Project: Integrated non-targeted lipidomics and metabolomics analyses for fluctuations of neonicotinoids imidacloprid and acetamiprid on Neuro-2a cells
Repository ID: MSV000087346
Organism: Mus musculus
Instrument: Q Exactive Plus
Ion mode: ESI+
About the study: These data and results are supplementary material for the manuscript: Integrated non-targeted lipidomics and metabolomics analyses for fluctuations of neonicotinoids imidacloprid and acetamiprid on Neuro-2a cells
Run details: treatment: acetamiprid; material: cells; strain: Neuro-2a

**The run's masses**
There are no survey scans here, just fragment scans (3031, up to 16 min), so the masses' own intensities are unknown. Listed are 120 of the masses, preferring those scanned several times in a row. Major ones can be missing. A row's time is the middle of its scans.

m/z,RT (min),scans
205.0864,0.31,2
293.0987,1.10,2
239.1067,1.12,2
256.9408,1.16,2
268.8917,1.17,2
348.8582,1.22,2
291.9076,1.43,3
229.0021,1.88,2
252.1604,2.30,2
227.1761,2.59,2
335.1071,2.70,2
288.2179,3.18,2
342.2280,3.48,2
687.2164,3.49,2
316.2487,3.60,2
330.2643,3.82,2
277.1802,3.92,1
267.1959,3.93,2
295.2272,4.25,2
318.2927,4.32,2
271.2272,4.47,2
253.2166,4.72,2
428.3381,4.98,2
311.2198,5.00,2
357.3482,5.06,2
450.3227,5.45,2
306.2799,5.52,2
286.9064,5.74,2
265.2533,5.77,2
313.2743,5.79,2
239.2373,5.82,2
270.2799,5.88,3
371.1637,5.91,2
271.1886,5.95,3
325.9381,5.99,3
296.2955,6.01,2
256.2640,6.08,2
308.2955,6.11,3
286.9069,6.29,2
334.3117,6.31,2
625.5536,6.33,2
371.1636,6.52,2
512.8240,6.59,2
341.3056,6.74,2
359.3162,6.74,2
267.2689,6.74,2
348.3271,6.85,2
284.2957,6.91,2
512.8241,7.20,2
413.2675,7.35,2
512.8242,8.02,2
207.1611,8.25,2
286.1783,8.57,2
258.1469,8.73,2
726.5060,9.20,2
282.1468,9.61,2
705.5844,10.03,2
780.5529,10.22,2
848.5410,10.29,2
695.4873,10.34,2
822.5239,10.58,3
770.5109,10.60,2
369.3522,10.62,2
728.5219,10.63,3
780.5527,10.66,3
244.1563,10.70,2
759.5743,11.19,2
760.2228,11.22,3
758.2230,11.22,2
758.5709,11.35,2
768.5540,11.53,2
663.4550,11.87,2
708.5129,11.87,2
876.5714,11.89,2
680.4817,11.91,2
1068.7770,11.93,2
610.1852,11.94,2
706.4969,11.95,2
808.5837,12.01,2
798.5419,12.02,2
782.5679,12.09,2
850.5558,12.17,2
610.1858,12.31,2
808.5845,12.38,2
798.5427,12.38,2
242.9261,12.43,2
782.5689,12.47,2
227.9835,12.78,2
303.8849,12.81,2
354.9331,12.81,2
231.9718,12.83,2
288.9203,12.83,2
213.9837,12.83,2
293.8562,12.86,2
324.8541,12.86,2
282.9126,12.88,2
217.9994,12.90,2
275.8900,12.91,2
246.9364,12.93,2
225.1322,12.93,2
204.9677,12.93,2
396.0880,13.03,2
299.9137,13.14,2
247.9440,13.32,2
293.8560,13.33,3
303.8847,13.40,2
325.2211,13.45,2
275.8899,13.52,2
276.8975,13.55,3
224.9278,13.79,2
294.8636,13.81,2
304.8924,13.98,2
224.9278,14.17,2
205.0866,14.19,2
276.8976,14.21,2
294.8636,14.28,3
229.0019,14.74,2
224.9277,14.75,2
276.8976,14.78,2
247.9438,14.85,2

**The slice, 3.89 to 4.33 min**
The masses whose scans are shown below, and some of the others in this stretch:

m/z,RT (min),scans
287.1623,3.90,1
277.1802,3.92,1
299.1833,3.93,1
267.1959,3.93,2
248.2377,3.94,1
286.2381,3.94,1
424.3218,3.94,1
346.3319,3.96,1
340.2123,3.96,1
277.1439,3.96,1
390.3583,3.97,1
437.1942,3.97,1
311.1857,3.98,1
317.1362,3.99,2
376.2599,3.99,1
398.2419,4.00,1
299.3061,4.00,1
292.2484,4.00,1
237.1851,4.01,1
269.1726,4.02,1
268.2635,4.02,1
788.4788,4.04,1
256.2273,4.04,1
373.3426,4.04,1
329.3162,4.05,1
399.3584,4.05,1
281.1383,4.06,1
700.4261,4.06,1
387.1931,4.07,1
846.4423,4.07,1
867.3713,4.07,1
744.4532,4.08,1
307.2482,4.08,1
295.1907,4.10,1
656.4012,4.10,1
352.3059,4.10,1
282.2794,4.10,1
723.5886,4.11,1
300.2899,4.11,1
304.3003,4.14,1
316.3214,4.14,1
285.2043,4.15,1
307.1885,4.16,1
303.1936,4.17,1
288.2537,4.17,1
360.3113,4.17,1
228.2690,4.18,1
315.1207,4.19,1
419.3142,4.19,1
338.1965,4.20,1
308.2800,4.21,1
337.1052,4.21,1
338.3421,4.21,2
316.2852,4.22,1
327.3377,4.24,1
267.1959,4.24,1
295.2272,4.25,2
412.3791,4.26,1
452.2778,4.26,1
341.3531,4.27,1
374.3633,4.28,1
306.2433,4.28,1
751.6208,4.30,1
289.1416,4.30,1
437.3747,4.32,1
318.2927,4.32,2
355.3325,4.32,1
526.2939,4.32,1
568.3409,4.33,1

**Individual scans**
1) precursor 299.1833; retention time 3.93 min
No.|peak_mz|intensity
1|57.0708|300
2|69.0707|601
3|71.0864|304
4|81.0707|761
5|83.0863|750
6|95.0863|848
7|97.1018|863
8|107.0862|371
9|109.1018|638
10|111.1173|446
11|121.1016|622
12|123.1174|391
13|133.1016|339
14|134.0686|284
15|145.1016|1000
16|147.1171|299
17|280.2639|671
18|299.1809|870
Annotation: Small ions: 147.1171 C11H15+, 145.1016 C11H13+, 133.1016 C10H13+, 123.1174 C9H15+, 121.1016 C9H13+, 111.1173 C8H15+, 109.1018 C8H13+, 107.0862 C8H11+, 97.1018 C7H13+, 95.0863 C7H11+, 83.0863 C6H11+, 81.0707 C6H9+, 71.0864 C5H11+, 69.0707 C5H9+. No formula scored well. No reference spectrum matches.

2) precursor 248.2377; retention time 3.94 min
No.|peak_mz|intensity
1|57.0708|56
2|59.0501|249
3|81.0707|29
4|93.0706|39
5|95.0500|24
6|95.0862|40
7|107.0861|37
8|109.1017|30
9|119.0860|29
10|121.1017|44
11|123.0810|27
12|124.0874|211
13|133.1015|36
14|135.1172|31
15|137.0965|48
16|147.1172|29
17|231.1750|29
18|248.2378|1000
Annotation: Tentative composition C17H30N+.

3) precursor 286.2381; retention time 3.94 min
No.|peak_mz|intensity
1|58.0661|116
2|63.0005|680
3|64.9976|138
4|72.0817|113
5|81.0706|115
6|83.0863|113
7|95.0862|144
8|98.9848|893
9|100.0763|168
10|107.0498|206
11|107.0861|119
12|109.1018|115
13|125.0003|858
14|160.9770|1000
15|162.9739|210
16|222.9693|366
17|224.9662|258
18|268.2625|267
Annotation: Tentative composition C16H32NO3+. Much of the strong signal is not assigned to this ion.

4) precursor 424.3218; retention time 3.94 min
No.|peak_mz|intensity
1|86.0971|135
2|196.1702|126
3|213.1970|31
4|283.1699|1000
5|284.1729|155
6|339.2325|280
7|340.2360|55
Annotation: Formula candidates: C28H42NO2+ 0.88. Assuming C28H42NO2+: assigned product ions: 339.2325 C23H31O2+, 283.1699 C19H23O2+, 196.1702 C12H22NO+, 86.0971 C5H12N+. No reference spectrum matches.

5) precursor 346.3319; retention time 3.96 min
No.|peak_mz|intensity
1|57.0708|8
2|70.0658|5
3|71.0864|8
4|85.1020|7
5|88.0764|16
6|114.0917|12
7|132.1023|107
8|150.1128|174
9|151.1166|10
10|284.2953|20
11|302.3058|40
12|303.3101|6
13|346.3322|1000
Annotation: The ion is C20H44NO3+. Likely class: Organonitrogen compounds.
Fragment ions: 57.0708 C4H9+; 71.0864 C5H11+; 88.0764 C4H10NO+; 114.0917 C6H12NO+; 132.1023 C6H14NO2+; 150.1128 C6H16NO3+ loss of C14H28; 284.2953 C18H38NO+ loss of C2H6O2; 302.3058 C18H40NO2+ loss of C2H4O; 346.3322 precursor

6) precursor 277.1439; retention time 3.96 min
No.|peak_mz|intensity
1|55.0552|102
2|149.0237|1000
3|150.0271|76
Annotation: Likely formula C16H20O4 ([M+H]+, ion C16H21O4+). Likely class: Benzene and substituted derivatives.
Fragment ions: 55.0552 C4H7+; 149.0237 C8H5O3+ loss of C8H16O
Chance of each structure for C16H20O4 [M+H]+: Phthalic acid, isobutyl 2-methylallyl ester, C=C(C)COC(=O)c1ccccc1C(=O)OCC(C)C 9%; C=C(C)COC(=O)c1ccccc1C(=O)OCCCC (in silico) 4%; other 87%

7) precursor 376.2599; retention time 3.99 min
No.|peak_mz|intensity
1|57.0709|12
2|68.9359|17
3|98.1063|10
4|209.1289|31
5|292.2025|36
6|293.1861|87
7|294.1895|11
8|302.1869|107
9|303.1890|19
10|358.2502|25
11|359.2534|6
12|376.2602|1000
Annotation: Likely CC(C)(C)C(=O)Nc1cc(NC(=O)C(C)(C)C)cc(NC(=O)C(C)(C)C)c1 (C21H33N3O3, [M+H]+). Likely class: Benzene and substituted derivatives.
Fragment ions: 57.0709 C4H9+; 209.1289 C11H17N2O2+ loss of C10H17NO; 292.2025 C16H26N3O2+ loss of C5H8O; 302.1869 C17H24N3O2+ loss of C4H10O; 358.2502 C21H32N3O2+ loss of H2O; 376.2602 precursor
Chance of each structure for C21H33N3O3 [M+H]+: CC(C)(C)C(=O)Nc1cc(NC(=O)C(C)(C)C)cc(NC(=O)C(C)(C)C)c1 76%; other 24%

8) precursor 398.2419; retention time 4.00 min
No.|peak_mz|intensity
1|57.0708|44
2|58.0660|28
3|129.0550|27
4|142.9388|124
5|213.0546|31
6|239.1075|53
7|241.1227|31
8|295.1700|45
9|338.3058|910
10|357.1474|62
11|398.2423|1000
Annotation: Comes out with scan 7, and the two masses fit one molecule, C21H33N3O3, as [M+H]+ there and [M+Na]+ here. The ion is then C21H33N3NaO3+.

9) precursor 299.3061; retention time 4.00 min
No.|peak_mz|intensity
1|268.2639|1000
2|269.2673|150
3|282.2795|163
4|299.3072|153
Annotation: [M+H]+ of C18H38N2O; a weak lead is N-[3-(methylamino)propyl]tetradecanamide, CCCCCCCCCCCCCC(=O)NCCCNC or something close to it.
Fragment ions: 268.2639 C17H34NO+ loss of CH5N; 282.2795 C18H36NO+ loss of NH3; 299.3072 precursor

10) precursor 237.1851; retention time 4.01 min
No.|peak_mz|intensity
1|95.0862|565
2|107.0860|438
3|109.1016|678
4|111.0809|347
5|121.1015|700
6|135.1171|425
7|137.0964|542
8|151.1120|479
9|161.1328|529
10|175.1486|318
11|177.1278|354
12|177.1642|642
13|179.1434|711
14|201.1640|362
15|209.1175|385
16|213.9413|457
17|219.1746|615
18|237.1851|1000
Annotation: The ion is C15H25O2+. Likely class: Prenol lipids.
Fragment ions: 95.0862 C7H11+ loss of C8H14O2; 107.0860 C8H11+ loss of C7H14O2; 109.1016 C8H13+ loss of C7H12O2; 111.0809 C7H11O+ loss of C8H14O; 121.1015 C9H13+ loss of C6H12O2; 135.1171 C10H15+ loss of C5H10O2; 137.0964 C9H13O+ loss of C6H12O; 151.1120 C10H15O+ loss of C5H10O; 161.1328 C12H17+ loss of C3H8O2; 175.1486 C13H19+ loss of C2H6O2; 177.1278 C12H17O+ loss of C3H8O; 177.1642 C13H21+ loss of C2H4O2; 179.1434 C12H19O+ loss of C3H6O; 201.1640 C15H21+ loss of 2 H2O; 219.1746 C15H23O+ loss of H2O; 237.1851 precursor

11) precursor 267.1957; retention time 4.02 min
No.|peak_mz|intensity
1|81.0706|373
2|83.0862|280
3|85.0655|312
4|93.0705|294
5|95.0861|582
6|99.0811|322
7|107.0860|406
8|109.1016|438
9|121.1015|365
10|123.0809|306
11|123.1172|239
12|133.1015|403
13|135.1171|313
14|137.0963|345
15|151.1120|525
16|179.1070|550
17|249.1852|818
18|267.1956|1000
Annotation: Level 3: related to FA 18:3;O, with -C2H4 (-28.0313 Da). Ion C16H27O3+, neutral C16H26O3. Treat the relationship as a lead only.
Fragment ions: 81.0706 C6H9+ loss of C10H18O3; 83.0862 C6H11+ loss of C10H16O3; 85.0655 C5H9O+ loss of C11H18O2; 93.0705 C7H9+ loss of C9H18O3; 95.0861 C7H11+ loss of C9H16O3; 99.0811 C6H11O+ loss of C10H16O2; 107.0860 C8H11+ loss of C8H16O3; 109.1016 C8H13+ loss of C8H14O3; 121.1015 C9H13+ loss of C7H14O3; 123.0809 C8H11O+ loss of C8H16O2; 123.1172 C9H15+ loss of C7H12O3; 133.1015 C10H13+ loss of C6H14O3; 135.1171 C10H15+ loss of C6H12O3; 137.0963 C9H13O+ loss of C7H14O2; 151.1120 C10H15O+ loss of C6H12O2; 249.1852 C16H25O2+ loss of H2O; 267.1956 precursor

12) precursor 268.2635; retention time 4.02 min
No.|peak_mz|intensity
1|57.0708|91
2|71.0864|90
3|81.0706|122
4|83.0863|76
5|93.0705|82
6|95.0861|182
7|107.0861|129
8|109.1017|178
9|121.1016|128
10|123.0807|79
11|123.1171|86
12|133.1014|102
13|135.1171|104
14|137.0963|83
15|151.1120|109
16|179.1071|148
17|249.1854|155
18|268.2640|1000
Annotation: The ion is C17H34NO+. This scan alone may not settle the call.
Fragment ions: 57.0708 C4H9+; 71.0864 C5H11+ loss of C12H23NO; 81.0706 C6H9+ loss of C11H25NO; 83.0863 C6H11+ loss of C11H23NO; 93.0705 C7H9+; 95.0861 C7H11+ loss of C10H23NO; 107.0861 C8H11+; 109.1017 C8H13+ loss of C9H21NO; 121.1016 C9H13+; 123.0807 C8H11O+; 123.1171 C9H15+ loss of C8H19NO; 133.1014 C10H13+; 135.1171 C10H15+; 137.0963 C9H13O+; 268.2640 precursor

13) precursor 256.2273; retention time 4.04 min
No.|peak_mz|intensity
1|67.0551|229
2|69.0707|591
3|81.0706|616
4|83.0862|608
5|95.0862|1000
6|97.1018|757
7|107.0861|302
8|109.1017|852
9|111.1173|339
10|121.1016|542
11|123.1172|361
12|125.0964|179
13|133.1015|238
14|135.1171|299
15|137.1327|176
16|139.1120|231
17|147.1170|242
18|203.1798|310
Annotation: The ion is C15H30NO2+.
Fragment ions: 67.0551 C5H7+ loss of C10H23NO2; 69.0707 C5H9+ loss of C10H21NO2; 81.0706 C6H9+ loss of C9H21NO2; 83.0862 C6H11+ loss of C9H19NO2; 95.0862 C7H11+ loss of C8H19NO2; 97.1018 C7H13+ loss of C8H17NO2; 107.0861 C8H11+; 109.1017 C8H13+ loss of C7H17NO2; 111.1173 C8H15+ loss of C7H15NO2; 121.1016 C9H13+; 123.1172 C9H15+ loss of C6H15NO2; 125.0964 C8H13O+ loss of C7H17NO; 133.1015 C10H13+; 135.1171 C10H15+; 137.1327 C10H17+ loss of C5H13NO2; 139.1120 C9H15O+ loss of C6H15NO; 203.1798 C15H23+ loss of 2 H2O + NH3

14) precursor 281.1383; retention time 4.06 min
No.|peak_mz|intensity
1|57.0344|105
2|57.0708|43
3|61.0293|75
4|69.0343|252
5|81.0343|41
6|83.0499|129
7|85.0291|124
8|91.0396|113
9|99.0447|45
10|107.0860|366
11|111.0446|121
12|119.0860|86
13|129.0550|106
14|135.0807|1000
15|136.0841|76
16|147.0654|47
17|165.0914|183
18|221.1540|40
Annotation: The ion is C15H21O5+.
Fragment ions: 57.0344 C3H5O+; 57.0708 C4H9+; 61.0293 C2H5O2+; 69.0343 C4H5O+; 81.0343 C5H5O+; 83.0499 C5H7O+ loss of C10H14O4; 85.0291 C4H5O2+ loss of C11H16O3; 91.0396 C3H7O3+ loss of C12H14O2; 99.0447 C5H7O2+ loss of C10H14O3; 107.0860 C8H11+ loss of C7H10O5; 111.0446 C6H7O2+ loss of C9H14O3; 119.0860 C9H11+ loss of C6H10O5; 129.0550 C6H9O3+ loss of C9H12O2; 135.0807 C9H11O+ loss of C6H10O4; 147.0654 C6H11O4+ loss of C9H10O; 165.0914 C10H13O2+ loss of C5H8O3
Chance of each structure for C15H22O6 [M+H-H2O]+: Cc1ccc(C2OC(CO)C(O)C(C(O)CO)O2)cc1C 27%; Cc1ccc(C2OCC(O)C(C(O)C(O)CO)O2)cc1C 9%; Cc1ccc(C2OCC(O)C(C(O)C(O)CO)O2)c(C)c1 7%; other 57%

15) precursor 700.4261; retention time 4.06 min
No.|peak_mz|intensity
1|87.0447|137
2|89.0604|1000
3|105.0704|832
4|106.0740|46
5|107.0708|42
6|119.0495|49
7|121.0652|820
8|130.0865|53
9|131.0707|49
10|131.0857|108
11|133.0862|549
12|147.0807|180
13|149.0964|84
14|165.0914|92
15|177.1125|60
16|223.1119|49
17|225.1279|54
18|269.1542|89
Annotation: Likely formula C36H58O12 ([M+NH4]+, ion C36H62NO12+).
Fragment ions: 87.0447 C4H7O2+; 89.0604 C4H9O2+; 105.0704 C8H9+; 107.0708 C4H11O3+; 119.0495 C8H7O+; 121.0652 C8H9O+; 131.0707 C6H11O3+; 131.0857 C10H11+; 133.0862 C6H13O3+; 147.0807 C10H11O+; 149.0964 C10H13O+; 165.0914 C10H13O2+; 177.1125 C8H17O4+; 223.1119 C16H15O+; 225.1279 C16H17O+; 269.1542 C18H21O2+

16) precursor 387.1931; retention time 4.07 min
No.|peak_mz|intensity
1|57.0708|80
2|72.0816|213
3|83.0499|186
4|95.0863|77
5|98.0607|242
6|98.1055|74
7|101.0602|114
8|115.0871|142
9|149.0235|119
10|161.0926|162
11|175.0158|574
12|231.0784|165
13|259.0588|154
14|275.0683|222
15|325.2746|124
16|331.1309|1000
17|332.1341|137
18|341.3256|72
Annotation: Likely formula C21H26N2O5 ([M+H]+, ion C21H27N2O5+).
Fragment ions: 57.0708 C4H9+; 72.0816 C4H10N+; 83.0499 C5H7O+; 95.0863 C7H11+; 98.0607 C5H8NO+; 101.0602 C5H9O2+; 115.0871 C5H11N2O+; 149.0235 C8H5O3+; 161.0926 C6H13N2O3+; 231.0784 C12H11N2O3+ loss of C9H16O2; 275.0683 C13H11N2O5+ loss of C8H16; 331.1309 C17H19N2O5+ loss of C4H8

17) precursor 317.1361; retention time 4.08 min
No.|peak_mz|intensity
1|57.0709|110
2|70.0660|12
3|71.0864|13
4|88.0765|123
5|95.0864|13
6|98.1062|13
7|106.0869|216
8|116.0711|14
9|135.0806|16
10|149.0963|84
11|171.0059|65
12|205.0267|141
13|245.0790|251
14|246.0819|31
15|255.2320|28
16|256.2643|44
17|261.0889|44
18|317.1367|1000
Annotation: Tentative composition C16H22NaO5+.

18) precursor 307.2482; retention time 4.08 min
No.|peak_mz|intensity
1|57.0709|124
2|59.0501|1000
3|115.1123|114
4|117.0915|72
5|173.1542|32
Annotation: Likely formula C16H34O5 ([M+H]+, ion C16H35O5+). Likely class: Organooxygen compounds.
Fragment ions: 57.0709 C4H9+; 59.0501 C3H7O+; 115.1123 C7H15O+ loss of C9H20O4; 117.0915 C6H13O2+ loss of C10H22O3

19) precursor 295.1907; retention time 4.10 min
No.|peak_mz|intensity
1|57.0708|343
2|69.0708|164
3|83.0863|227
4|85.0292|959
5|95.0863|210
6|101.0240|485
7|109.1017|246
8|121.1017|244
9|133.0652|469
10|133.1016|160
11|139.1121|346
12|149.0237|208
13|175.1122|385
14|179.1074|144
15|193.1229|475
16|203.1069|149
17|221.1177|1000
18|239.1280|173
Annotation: The ion is C17H27O4+.
Fragment ions: 57.0708 C4H9+; 69.0708 C5H9+; 83.0863 C6H11+; 85.0292 C4H5O2+; 95.0863 C7H11+; 101.0240 C4H5O3+ loss of C13H22O; 109.1017 C8H13+ loss of C9H14O4; 121.1017 C9H13+ loss of C8H14O4; 133.0652 C9H9O+ loss of C8H18O3; 133.1016 C10H13+ loss of C7H14O4; 139.1121 C9H15O+ loss of C8H12O3; 149.0237 C8H5O3+; 175.1122 C12H15O+ loss of C5H12O3; 179.1074 C11H15O2+ loss of C6H12O2; 193.1229 C12H17O2+ loss of C5H10O2; 221.1177 C13H17O3+ loss of C4H10O; 239.1280 C13H19O4+ loss of C4H8

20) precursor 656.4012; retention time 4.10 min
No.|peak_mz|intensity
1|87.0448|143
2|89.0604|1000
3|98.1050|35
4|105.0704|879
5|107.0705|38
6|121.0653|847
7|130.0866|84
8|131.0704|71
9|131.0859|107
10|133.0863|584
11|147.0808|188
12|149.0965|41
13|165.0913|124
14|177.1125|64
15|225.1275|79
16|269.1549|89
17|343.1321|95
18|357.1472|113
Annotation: Likely formula C34H54O11 ([M+NH4]+, ion C34H58NO11+).
Fragment ions: 87.0448 C4H7O2+; 89.0604 C4H9O2+; 105.0704 C8H9+; 121.0653 C8H9O+; 131.0704 C6H11O3+; 131.0859 C10H11+; 133.0863 C6H13O3+; 147.0808 C10H11O+; 149.0965 C10H13O+; 165.0913 C10H13O2+; 177.1125 C8H17O4+; 269.1549 C18H21O2+
Chance of each structure for C34H54O11 [M+NH4]+: CC(c1ccccc1)c1ccc(OCCOCCOCCOCCOCCOCCOCCOCCOCCOCCO)cc1 (in silico) 8%; CC(c1ccccc1)c1ccccc1OCCOCCOCCOCCOCCOCCOCCOCCOCCOCCO (in silico) 3%; other 89%

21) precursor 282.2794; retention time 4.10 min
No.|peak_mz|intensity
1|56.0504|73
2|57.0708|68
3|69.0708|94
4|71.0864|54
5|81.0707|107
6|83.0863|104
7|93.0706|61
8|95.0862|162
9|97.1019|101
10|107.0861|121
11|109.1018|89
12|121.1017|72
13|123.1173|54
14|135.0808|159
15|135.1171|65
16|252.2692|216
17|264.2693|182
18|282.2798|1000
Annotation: The ion is C18H36NO+.
Fragment ions: 56.0504 C3H6N+; 57.0708 C4H9+; 69.0708 C5H9+; 71.0864 C5H11+; 81.0707 C6H9+; 83.0863 C6H11+ loss of C12H25NO; 93.0706 C7H9+; 95.0862 C7H11+ loss of C11H25NO; 97.1019 C7H13+ loss of C11H23NO; 107.0861 C8H11+; 109.1018 C8H13+ loss of C10H23NO; 121.1017 C9H13+; 123.1173 C9H15+ loss of C9H21NO; 135.1171 C10H15+; 252.2692 C17H34N+ loss of CH2O; 264.2693 C18H34N+ loss of H2O; 282.2798 precursor

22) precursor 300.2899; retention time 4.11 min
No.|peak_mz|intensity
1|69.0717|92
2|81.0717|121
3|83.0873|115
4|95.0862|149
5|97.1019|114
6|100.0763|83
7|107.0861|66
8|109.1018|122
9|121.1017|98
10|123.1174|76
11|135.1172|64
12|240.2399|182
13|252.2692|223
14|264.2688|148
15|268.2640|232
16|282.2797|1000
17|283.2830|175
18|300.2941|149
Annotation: The ion is C18H38NO2+.
Fragment ions: 95.0862 C7H11+; 97.1019 C7H13+; 100.0763 C5H10NO+; 107.0861 C8H11+; 109.1018 C8H13+; 121.1017 C9H13+; 123.1174 C9H15+; 135.1172 C10H15+; 252.2692 C17H34N+ loss of CH4O2; 264.2688 C18H34N+ loss of 2 H2O; 268.2640 C17H34NO+ loss of CH4O; 282.2797 C18H36NO+ loss of H2O; 300.2941 precursor

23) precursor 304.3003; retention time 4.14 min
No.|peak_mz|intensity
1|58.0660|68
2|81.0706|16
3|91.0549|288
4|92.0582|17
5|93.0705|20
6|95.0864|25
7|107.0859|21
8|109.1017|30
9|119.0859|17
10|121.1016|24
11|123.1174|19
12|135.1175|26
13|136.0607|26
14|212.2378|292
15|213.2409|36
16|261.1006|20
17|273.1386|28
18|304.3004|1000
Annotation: Benzododecinium, CCCCCCCCCCCC[N+](C)(C)Cc1ccccc1 or a close isomer (C21H38N, [M]+). Likely class: Benzene and substituted derivatives.
Fragment ions: 58.0660 C3H8N+; 81.0706 C6H9+; 91.0549 C7H7+; 93.0705 C7H9+; 95.0864 C7H11+; 107.0859 C8H11+ loss of C13H27N; 109.1017 C8H13+ loss of C13H25N; 119.0859 C9H11+ loss of C12H27N; 121.1016 C9H13+ loss of C12H25N; 123.1174 C9H15+ loss of C12H23N; 135.1175 C10H15+ loss of C11H23N; 212.2378 C14H30N+ loss of C7H8; 304.3004 precursor

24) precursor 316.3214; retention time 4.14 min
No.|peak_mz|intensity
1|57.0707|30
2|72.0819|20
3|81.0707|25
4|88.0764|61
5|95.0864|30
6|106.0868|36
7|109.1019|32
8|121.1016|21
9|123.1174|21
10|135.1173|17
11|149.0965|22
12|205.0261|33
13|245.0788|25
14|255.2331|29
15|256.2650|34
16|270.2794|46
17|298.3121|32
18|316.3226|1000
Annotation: The ion is C19H42NO2+.
Fragment ions: 57.0707 C4H9+; 81.0707 C6H9+; 95.0864 C7H11+; 109.1019 C8H13+; 121.1016 C9H13+; 123.1174 C9H15+; 135.1173 C10H15+; 256.2650 C16H34NO+ loss of C3H8O; 270.2794 C17H36NO+ loss of C2H6O; 298.3121 C19H40NO+ loss of H2O; 316.3226 precursor

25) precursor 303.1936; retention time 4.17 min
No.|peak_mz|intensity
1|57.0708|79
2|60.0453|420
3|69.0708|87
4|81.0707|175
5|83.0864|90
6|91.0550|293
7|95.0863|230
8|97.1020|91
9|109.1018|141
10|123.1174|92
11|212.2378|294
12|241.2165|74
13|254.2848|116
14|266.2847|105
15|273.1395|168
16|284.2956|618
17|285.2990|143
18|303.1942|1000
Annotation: Small ions: 123.1174 C9H15+, 109.1018 C8H13+, 97.1020 C7H13+, 95.0863 C7H11+, 91.0550 C7H7+, 83.0864 C6H11+, 81.0707 C6H9+, 69.0708 C5H9+. No formula scored well. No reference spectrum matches.

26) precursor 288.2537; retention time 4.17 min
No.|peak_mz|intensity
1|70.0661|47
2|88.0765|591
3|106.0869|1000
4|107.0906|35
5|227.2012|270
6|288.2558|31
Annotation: Lauryl diethanolamide, C16H33NO3, [M+H]+, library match (level 2). SMILES CCCCCCCCCCCC(=O)N(CCO)CCO The spectrum does not place double bonds or branches. (Lipids and lipid-like molecules > Fatty Acyls).
Fragment ions: 70.0661 C4H8N+; 88.0765 C4H10NO+; 106.0869 C4H12NO2+ loss of C12H22O; 227.2012 C14H27O2+ loss of C2H7NO; 288.2558 precursor

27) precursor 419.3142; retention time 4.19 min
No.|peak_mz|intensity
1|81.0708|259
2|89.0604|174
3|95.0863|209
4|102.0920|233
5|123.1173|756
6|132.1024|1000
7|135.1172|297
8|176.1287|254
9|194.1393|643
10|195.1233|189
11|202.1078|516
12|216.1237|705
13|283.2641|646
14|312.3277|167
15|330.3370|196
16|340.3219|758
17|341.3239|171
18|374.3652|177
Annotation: Small ions: 135.1172 C10H15+, 132.1024 C6H14NO2+, 123.1173 C9H15+, 102.0920 C5H12NO+, 95.0863 C7H11+, 89.0604 C4H9O2+, 81.0708 C6H9+. No formula scored well. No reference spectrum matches.

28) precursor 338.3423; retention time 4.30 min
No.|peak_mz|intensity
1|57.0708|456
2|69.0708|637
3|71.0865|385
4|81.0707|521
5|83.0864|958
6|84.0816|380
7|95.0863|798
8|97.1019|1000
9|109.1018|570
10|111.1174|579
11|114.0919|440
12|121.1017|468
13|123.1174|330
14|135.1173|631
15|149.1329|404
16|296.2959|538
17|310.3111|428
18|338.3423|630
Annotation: Likely formula C22H43NO ([M+H]+, ion C22H44NO+). Likely class: Fatty Acyls.
Fragment ions: 57.0708 C4H9+; 69.0708 C5H9+; 71.0865 C5H11+; 81.0707 C6H9+; 83.0864 C6H11+; 84.0816 C5H10N+; 95.0863 C7H11+; 97.1019 C7H13+; 109.1018 C8H13+; 111.1174 C8H15+; 114.0919 C6H12NO+; 121.1017 C9H13+; 123.1174 C9H15+; 135.1173 C10H15+; 149.1329 C11H17+; 296.2959 C19H38NO+ loss of C3H6; 310.3111 C20H40NO+ loss of C2H4; 338.3423 precursor

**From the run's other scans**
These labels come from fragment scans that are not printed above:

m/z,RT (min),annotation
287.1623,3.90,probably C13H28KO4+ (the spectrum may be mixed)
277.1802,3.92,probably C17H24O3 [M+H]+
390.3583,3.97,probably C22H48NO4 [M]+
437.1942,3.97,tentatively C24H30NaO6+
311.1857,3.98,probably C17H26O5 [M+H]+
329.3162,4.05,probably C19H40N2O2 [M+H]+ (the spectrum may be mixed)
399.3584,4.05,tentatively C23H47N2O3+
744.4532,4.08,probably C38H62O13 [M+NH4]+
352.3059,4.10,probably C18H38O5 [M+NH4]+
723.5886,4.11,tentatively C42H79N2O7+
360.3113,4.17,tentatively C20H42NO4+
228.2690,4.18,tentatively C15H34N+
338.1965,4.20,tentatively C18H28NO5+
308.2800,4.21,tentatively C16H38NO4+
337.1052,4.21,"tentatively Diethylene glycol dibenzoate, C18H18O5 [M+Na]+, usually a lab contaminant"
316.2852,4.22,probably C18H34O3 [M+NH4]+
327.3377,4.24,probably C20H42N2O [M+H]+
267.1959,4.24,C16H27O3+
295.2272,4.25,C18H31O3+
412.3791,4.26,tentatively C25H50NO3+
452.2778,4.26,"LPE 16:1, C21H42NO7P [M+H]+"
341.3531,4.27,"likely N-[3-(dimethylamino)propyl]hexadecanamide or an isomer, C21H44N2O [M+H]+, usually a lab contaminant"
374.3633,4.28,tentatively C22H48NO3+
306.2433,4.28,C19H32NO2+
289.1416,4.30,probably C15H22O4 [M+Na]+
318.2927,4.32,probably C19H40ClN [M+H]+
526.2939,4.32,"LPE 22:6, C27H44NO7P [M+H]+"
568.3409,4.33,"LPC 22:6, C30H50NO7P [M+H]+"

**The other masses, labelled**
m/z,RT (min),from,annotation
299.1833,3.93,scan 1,not assigned
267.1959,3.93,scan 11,C16H27O3+
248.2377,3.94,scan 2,tentatively C17H30N+
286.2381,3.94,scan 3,tentatively C16H32NO3+ (the spectrum may be mixed)
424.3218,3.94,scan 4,not assigned
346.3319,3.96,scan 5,C20H44NO3+
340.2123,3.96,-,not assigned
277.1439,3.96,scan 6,probably C16H20O4 [M+H]+
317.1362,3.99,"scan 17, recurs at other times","tentatively C16H22NaO5+ (perhaps background, or a peak's tail)"
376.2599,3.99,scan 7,"likely CC(C)(C)C(=O)Nc1cc(NC(=O)C(C)(C)C)cc(NC(=O)C(C)(C)C)c1, C21H33N3O3 [M+H]+, usually a lab contaminant"
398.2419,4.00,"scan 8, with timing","probably [M+Na]+ of the molecule that gives 376.2599 (C21H33N3O3), usually a lab contaminant"
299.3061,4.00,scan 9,"tentatively N-[3-(methylamino)propyl]tetradecanamide or an isomer, C18H38N2O [M+H]+, usually a lab contaminant"
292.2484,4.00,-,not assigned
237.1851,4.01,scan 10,C15H25O2+
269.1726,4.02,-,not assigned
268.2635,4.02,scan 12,probably C17H34NO+
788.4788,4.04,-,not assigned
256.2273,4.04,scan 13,C15H30NO2+
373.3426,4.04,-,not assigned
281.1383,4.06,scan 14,C15H21O5+
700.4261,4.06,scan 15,probably C36H58O12 [M+NH4]+
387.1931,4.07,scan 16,probably C21H26N2O5 [M+H]+
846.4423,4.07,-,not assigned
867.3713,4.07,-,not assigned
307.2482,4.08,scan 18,probably C16H34O5 [M+H]+
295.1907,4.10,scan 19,C17H27O4+
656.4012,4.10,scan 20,probably C34H54O11 [M+NH4]+
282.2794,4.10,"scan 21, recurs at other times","C18H36NO+ (perhaps background, or a peak's tail)"
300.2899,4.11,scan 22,C18H38NO2+
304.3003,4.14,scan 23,"Benzododecinium or an isomer, C21H38N [M]+, usually a lab contaminant"
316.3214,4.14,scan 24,C19H42NO2+
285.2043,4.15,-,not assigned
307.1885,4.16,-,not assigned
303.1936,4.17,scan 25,not assigned
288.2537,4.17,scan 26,"putatively Lauryl diethanolamide or an isomer, C16H33NO3 [M+H]+, usually a lab contaminant"
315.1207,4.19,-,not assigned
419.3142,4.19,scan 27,not assigned
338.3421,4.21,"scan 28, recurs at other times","probably C22H43NO [M+H]+ (perhaps background, or a peak's tail)"
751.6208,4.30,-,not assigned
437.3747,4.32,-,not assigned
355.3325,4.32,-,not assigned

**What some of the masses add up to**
- At 3.99 min, 2 masses probably come from one molecule, likely CC(C)(C)C(=O)Nc1cc(NC(=O)C(C)(C)C)cc(NC(=O)C(C)(C)C)c1 (C21H33N3O3), usually a lab contaminant: 376.2599 [M+H]+ and 398.2419 [M+Na]+.